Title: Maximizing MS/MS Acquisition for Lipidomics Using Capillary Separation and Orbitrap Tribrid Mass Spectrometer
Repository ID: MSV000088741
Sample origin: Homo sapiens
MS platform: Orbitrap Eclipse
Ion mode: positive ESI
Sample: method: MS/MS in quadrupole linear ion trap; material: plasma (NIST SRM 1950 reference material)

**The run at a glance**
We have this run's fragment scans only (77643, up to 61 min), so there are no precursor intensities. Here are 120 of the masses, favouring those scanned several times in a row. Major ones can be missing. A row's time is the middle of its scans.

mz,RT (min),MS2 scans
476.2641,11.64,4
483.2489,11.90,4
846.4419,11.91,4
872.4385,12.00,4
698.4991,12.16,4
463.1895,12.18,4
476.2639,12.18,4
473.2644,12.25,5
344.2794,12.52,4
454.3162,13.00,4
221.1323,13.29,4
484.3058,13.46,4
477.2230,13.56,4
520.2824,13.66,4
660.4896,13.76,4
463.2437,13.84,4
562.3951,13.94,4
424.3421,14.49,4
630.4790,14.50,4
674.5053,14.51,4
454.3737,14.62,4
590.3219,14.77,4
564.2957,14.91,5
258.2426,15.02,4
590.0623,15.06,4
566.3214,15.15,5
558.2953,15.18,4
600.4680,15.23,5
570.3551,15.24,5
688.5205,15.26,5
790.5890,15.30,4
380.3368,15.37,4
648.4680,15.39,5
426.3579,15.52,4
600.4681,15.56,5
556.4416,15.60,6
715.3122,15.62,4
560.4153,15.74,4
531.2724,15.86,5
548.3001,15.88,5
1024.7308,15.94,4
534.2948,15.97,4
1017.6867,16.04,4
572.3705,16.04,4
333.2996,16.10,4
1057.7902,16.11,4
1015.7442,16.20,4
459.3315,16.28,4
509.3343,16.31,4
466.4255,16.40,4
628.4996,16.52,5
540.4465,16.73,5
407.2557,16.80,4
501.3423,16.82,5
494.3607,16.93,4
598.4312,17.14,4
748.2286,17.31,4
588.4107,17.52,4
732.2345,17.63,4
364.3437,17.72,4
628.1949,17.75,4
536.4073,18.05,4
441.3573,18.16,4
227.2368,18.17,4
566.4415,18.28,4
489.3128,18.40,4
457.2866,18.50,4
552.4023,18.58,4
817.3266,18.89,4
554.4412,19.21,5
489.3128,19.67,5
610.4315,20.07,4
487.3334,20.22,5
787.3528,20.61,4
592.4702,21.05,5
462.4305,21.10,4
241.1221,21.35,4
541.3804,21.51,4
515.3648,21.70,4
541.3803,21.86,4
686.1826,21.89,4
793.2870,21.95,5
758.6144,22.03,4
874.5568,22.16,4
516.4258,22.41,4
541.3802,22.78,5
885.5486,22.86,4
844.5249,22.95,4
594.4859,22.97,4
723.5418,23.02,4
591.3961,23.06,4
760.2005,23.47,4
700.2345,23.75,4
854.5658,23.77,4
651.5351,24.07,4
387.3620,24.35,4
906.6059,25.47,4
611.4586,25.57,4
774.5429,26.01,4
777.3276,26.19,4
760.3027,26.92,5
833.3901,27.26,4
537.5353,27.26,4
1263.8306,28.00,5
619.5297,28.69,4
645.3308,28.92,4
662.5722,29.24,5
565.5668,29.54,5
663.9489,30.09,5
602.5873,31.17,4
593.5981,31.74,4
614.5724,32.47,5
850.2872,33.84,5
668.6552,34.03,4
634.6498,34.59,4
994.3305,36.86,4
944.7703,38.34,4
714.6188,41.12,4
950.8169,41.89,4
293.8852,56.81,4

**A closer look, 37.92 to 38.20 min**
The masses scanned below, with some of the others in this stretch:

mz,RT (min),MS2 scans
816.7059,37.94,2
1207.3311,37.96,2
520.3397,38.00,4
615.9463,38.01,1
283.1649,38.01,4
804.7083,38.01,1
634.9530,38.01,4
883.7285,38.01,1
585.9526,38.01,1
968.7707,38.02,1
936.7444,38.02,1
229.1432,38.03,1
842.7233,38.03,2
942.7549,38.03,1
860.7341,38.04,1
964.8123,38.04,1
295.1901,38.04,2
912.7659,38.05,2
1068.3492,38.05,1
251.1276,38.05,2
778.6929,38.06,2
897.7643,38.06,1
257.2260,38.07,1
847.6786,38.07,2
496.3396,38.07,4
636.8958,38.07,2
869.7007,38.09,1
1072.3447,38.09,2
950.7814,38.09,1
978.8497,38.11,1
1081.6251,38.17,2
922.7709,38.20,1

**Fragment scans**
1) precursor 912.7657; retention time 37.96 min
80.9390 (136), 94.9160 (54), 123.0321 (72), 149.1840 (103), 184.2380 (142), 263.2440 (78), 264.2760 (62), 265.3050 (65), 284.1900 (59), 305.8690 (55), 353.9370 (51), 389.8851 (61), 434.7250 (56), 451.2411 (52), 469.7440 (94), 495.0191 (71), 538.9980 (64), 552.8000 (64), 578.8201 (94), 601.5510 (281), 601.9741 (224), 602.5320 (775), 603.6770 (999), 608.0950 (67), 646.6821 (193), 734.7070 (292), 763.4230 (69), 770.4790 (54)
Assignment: Best ion formula, uncertain: C57H102NO7+. Estimated probability 0.57.
Fragment ions:
  602.5320: C35H72NO6+
  603.6770: C43H87+
  646.6821: C44H88NO+

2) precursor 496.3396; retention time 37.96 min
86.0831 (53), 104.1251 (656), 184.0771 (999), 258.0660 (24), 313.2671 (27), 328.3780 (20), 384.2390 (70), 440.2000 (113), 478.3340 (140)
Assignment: Composition C24H51NO7P+; not identified further.

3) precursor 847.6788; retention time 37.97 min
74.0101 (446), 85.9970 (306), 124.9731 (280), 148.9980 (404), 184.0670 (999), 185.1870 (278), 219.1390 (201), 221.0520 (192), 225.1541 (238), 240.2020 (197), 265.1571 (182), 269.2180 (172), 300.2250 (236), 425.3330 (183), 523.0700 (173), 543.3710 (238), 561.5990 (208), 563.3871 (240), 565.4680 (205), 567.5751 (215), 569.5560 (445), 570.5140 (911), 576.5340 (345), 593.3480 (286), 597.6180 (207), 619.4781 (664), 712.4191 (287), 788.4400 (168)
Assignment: Composition C53H92NaO6+; not identified further. This ion alone may not settle the call.

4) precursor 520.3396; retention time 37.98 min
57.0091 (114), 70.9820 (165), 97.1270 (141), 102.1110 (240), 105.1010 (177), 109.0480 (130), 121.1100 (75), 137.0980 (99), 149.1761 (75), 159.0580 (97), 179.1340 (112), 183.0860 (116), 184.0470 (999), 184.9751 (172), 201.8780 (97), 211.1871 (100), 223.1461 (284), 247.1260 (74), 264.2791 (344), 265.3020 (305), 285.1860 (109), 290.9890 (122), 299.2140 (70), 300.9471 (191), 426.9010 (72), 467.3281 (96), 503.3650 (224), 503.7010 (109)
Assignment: Best ion formula, uncertain: C26H51NO7P+. A better scan would help confirm this. Some main peaks are unassigned, so the spectrum may be mixed.

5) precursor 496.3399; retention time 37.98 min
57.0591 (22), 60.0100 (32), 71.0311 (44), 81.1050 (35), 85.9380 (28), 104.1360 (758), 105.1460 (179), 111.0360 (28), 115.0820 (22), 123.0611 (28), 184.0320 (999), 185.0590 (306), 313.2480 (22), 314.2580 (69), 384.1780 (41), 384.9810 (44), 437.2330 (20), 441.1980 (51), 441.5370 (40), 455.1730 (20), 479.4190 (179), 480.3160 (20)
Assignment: Best ion formula, uncertain: C24H51NO7P+. A better scan would help confirm this.

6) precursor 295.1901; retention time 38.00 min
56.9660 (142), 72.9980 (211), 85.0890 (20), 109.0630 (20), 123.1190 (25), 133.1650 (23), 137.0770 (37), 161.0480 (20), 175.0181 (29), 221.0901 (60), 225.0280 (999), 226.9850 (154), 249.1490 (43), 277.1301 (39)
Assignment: Reads as siloxane background ion. A better scan would help confirm this. Estimated probability 0.93.

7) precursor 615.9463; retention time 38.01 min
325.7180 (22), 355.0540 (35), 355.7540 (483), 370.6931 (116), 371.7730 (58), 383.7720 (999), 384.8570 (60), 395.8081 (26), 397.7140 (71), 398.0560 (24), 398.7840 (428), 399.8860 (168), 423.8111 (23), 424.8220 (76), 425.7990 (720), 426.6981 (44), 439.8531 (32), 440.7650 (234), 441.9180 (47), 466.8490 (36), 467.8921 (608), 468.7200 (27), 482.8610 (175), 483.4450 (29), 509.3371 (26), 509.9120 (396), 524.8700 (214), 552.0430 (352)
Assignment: Reads as inorganic or metal-containing ion. Estimated probability 0.65.

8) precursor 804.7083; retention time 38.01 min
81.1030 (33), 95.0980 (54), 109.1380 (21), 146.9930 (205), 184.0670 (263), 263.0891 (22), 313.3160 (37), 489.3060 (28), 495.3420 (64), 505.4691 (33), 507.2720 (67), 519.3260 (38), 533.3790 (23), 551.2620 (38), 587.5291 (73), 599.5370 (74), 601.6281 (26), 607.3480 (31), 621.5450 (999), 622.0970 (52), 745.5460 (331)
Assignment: Best ion formula, uncertain: C50H94NO6+. Estimated probability 0.81.
Fragment ions:
  599.5370: C40H71O3+
  621.5450: C39H73O5+

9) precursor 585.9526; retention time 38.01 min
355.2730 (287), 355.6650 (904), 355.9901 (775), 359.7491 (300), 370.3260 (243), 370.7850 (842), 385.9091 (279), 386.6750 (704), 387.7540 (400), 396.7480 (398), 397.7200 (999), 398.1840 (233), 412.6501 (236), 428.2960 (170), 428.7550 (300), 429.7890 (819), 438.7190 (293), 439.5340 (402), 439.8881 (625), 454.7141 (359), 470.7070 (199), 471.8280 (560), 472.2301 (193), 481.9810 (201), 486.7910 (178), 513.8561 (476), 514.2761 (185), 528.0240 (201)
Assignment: Reads as inorganic or metal-containing ion. Estimated probability 0.65.

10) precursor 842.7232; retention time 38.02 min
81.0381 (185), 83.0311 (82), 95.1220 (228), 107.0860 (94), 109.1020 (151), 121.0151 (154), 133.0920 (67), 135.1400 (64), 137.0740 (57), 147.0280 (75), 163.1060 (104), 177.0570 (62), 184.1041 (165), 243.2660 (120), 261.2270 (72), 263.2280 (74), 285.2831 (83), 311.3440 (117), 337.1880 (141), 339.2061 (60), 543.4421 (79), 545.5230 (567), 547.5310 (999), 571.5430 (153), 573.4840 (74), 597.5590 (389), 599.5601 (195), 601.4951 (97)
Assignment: Composition C53H96NO6+; not identified further. Estimated probability 0.96. Likely class: Glycerolipids.
Fragment ions:
  107.0860: C8H11+
  147.0280: C5H7O5+
  337.1880: C18H27NO5+•
  571.5430: C39H71O2+
  573.4840: C37H65O4+
  597.5590: C41H73O2+
  599.5601: C37H75O5+

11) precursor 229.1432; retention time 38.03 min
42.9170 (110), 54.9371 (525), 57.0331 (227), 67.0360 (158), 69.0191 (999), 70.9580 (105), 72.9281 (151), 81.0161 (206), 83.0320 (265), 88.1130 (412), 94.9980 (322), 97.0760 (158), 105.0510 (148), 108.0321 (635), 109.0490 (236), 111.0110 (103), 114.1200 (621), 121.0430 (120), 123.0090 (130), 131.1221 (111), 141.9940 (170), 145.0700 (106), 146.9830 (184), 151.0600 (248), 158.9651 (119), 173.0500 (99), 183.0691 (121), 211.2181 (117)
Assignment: Unknown.

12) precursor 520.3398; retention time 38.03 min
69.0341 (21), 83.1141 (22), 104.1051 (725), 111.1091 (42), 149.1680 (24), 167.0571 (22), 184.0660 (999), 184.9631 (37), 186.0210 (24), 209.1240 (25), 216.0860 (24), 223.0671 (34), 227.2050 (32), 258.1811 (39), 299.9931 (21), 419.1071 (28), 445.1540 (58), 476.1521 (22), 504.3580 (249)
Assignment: Best ion formula, uncertain: C26H51NO7P+.

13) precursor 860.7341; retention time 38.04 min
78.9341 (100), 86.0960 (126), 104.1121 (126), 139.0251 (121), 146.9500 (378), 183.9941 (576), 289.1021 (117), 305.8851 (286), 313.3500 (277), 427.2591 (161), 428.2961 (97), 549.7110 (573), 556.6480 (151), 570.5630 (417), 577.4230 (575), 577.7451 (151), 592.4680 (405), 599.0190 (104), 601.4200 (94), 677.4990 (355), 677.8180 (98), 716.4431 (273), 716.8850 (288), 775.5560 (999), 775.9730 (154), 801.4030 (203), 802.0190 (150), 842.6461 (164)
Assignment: Best ion formula, uncertain: C53H98NO7+. This ion alone may not settle the call. Some main peaks are unassigned, so the spectrum may be mixed.

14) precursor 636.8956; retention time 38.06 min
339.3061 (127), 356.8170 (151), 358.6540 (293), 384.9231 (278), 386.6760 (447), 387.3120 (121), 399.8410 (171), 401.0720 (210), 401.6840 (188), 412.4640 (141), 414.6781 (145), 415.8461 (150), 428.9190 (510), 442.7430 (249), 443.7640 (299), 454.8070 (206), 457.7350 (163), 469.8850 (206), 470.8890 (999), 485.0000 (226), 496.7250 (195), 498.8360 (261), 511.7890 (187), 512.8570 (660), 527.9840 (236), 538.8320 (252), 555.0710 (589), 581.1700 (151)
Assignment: Reads as inorganic or metal-containing ion. Estimated probability 0.65.

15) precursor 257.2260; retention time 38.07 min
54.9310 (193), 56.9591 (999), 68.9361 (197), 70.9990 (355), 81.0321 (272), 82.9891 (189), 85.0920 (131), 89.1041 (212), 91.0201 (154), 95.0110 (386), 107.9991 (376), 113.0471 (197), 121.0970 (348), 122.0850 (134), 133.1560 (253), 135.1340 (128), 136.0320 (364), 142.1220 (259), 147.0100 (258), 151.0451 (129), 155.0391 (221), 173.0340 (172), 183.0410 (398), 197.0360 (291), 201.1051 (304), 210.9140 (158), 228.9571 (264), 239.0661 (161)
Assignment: Unknown.

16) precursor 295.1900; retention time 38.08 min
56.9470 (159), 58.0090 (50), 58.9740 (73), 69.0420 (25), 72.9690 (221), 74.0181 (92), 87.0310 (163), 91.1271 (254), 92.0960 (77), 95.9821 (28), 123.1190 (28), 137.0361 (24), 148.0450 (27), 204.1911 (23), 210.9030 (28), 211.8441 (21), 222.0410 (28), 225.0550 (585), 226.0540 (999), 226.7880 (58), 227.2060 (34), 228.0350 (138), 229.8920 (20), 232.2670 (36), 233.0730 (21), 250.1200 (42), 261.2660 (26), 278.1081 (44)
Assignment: Reads as siloxane background ion. A better scan would help confirm this. Estimated probability 0.93.

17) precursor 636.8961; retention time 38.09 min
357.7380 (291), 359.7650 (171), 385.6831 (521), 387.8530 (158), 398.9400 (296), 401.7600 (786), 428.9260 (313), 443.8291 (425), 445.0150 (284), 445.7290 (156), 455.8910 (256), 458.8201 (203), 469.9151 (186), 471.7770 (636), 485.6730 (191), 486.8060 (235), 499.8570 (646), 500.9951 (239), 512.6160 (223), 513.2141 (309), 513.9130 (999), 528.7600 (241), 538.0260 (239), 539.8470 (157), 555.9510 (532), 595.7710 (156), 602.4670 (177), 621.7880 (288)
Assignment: Reads as inorganic or metal-containing ion. Estimated probability 0.65.

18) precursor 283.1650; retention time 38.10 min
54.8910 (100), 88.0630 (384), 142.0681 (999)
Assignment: Best ion formula, uncertain: C14H23N2O4+. A better scan would help confirm this. Some main peaks are unassigned, so the spectrum may be mixed.

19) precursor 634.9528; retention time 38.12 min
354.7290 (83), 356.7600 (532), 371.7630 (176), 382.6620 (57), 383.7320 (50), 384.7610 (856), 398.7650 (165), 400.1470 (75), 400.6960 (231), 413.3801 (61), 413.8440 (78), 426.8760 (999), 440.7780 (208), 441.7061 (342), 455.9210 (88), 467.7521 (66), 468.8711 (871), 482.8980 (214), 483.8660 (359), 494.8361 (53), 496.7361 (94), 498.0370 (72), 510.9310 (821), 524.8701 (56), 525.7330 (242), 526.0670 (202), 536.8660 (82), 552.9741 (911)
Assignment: Reads as inorganic or metal-containing ion. Estimated probability 0.65.

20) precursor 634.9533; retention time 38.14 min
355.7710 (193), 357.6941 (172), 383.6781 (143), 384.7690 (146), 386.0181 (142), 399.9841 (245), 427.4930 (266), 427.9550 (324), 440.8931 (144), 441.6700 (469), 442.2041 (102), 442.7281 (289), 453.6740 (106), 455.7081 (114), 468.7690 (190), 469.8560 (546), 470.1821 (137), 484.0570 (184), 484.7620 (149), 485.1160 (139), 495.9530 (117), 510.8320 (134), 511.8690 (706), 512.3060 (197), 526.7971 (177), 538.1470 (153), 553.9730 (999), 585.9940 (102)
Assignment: Reads as inorganic or metal-containing ion. Estimated probability 0.65.

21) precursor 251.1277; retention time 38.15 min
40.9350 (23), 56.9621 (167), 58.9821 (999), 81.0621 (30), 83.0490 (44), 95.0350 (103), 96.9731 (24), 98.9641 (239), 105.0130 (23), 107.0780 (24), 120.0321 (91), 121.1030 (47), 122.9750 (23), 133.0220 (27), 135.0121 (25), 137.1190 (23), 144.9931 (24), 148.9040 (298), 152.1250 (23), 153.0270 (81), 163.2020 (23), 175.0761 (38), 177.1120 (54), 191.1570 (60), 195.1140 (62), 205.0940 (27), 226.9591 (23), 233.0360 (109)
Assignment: Best ion formula, uncertain: C14H19O4+. This spectrum alone may not be enough to confirm it. Some main peaks are unassigned, so the spectrum may be mixed.

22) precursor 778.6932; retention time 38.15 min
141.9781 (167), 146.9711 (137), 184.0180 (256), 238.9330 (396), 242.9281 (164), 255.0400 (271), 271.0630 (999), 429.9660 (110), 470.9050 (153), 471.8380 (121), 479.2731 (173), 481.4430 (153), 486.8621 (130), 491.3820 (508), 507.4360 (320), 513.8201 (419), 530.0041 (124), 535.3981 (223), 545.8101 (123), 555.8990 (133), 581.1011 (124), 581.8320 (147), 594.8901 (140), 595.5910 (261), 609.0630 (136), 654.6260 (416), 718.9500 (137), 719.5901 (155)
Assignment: Best ion formula, uncertain: C48H92NO6+. Some main peaks are unassigned, so the spectrum may be mixed.

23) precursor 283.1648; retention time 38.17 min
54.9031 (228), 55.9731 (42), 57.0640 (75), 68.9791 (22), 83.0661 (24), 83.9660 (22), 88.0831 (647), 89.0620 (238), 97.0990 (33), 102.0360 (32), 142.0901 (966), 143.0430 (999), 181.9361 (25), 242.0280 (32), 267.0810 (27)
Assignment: Best ion formula, uncertain: C14H23N2O4+. A better scan would help confirm this. Some main peaks are unassigned, so the spectrum may be mixed.

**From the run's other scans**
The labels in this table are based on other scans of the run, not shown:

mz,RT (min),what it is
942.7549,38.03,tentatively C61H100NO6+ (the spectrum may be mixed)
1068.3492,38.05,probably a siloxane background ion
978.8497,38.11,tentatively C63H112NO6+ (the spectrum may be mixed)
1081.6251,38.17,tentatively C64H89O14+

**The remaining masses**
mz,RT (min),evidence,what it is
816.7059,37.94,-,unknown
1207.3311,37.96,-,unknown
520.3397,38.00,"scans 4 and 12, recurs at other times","tentatively C26H51NO7P+ (the spectrum may be mixed) (perhaps background, or a peak's tail)"
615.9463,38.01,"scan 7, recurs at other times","probably an inorganic or metal-containing ion (perhaps background, or a peak's tail)"
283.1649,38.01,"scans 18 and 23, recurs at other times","tentatively C14H23N2O4+ (the spectrum may be mixed) (perhaps background, or a peak's tail)"
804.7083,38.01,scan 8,tentatively C50H94NO6+
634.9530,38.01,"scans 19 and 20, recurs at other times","probably an inorganic or metal-containing ion (perhaps background, or a peak's tail)"
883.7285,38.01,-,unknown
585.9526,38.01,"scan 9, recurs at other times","probably an inorganic or metal-containing ion (perhaps background, or a peak's tail)"
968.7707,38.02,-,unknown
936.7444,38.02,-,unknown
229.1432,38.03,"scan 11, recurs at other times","unknown (perhaps background, or a peak's tail)"
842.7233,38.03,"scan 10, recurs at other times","C53H96NO6+ (perhaps background, or a peak's tail)"
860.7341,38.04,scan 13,tentatively C53H98NO7+ (the spectrum may be mixed)
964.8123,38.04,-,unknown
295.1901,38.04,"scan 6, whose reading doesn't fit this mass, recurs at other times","unknown (perhaps background, or a peak's tail)"
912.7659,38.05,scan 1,tentatively C57H102NO7+
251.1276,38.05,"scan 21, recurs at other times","tentatively C14H19O4+ (the spectrum may be mixed) (perhaps background, or a peak's tail)"
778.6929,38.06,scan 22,tentatively C48H92NO6+ (the spectrum may be mixed)
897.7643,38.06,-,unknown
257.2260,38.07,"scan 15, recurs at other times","unknown (perhaps background, or a peak's tail)"
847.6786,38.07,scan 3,probably C53H92NaO6+
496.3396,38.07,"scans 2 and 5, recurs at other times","probably C24H51NO7P+ (perhaps background, or a peak's tail)"
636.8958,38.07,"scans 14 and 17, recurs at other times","probably an inorganic or metal-containing ion (perhaps background, or a peak's tail)"
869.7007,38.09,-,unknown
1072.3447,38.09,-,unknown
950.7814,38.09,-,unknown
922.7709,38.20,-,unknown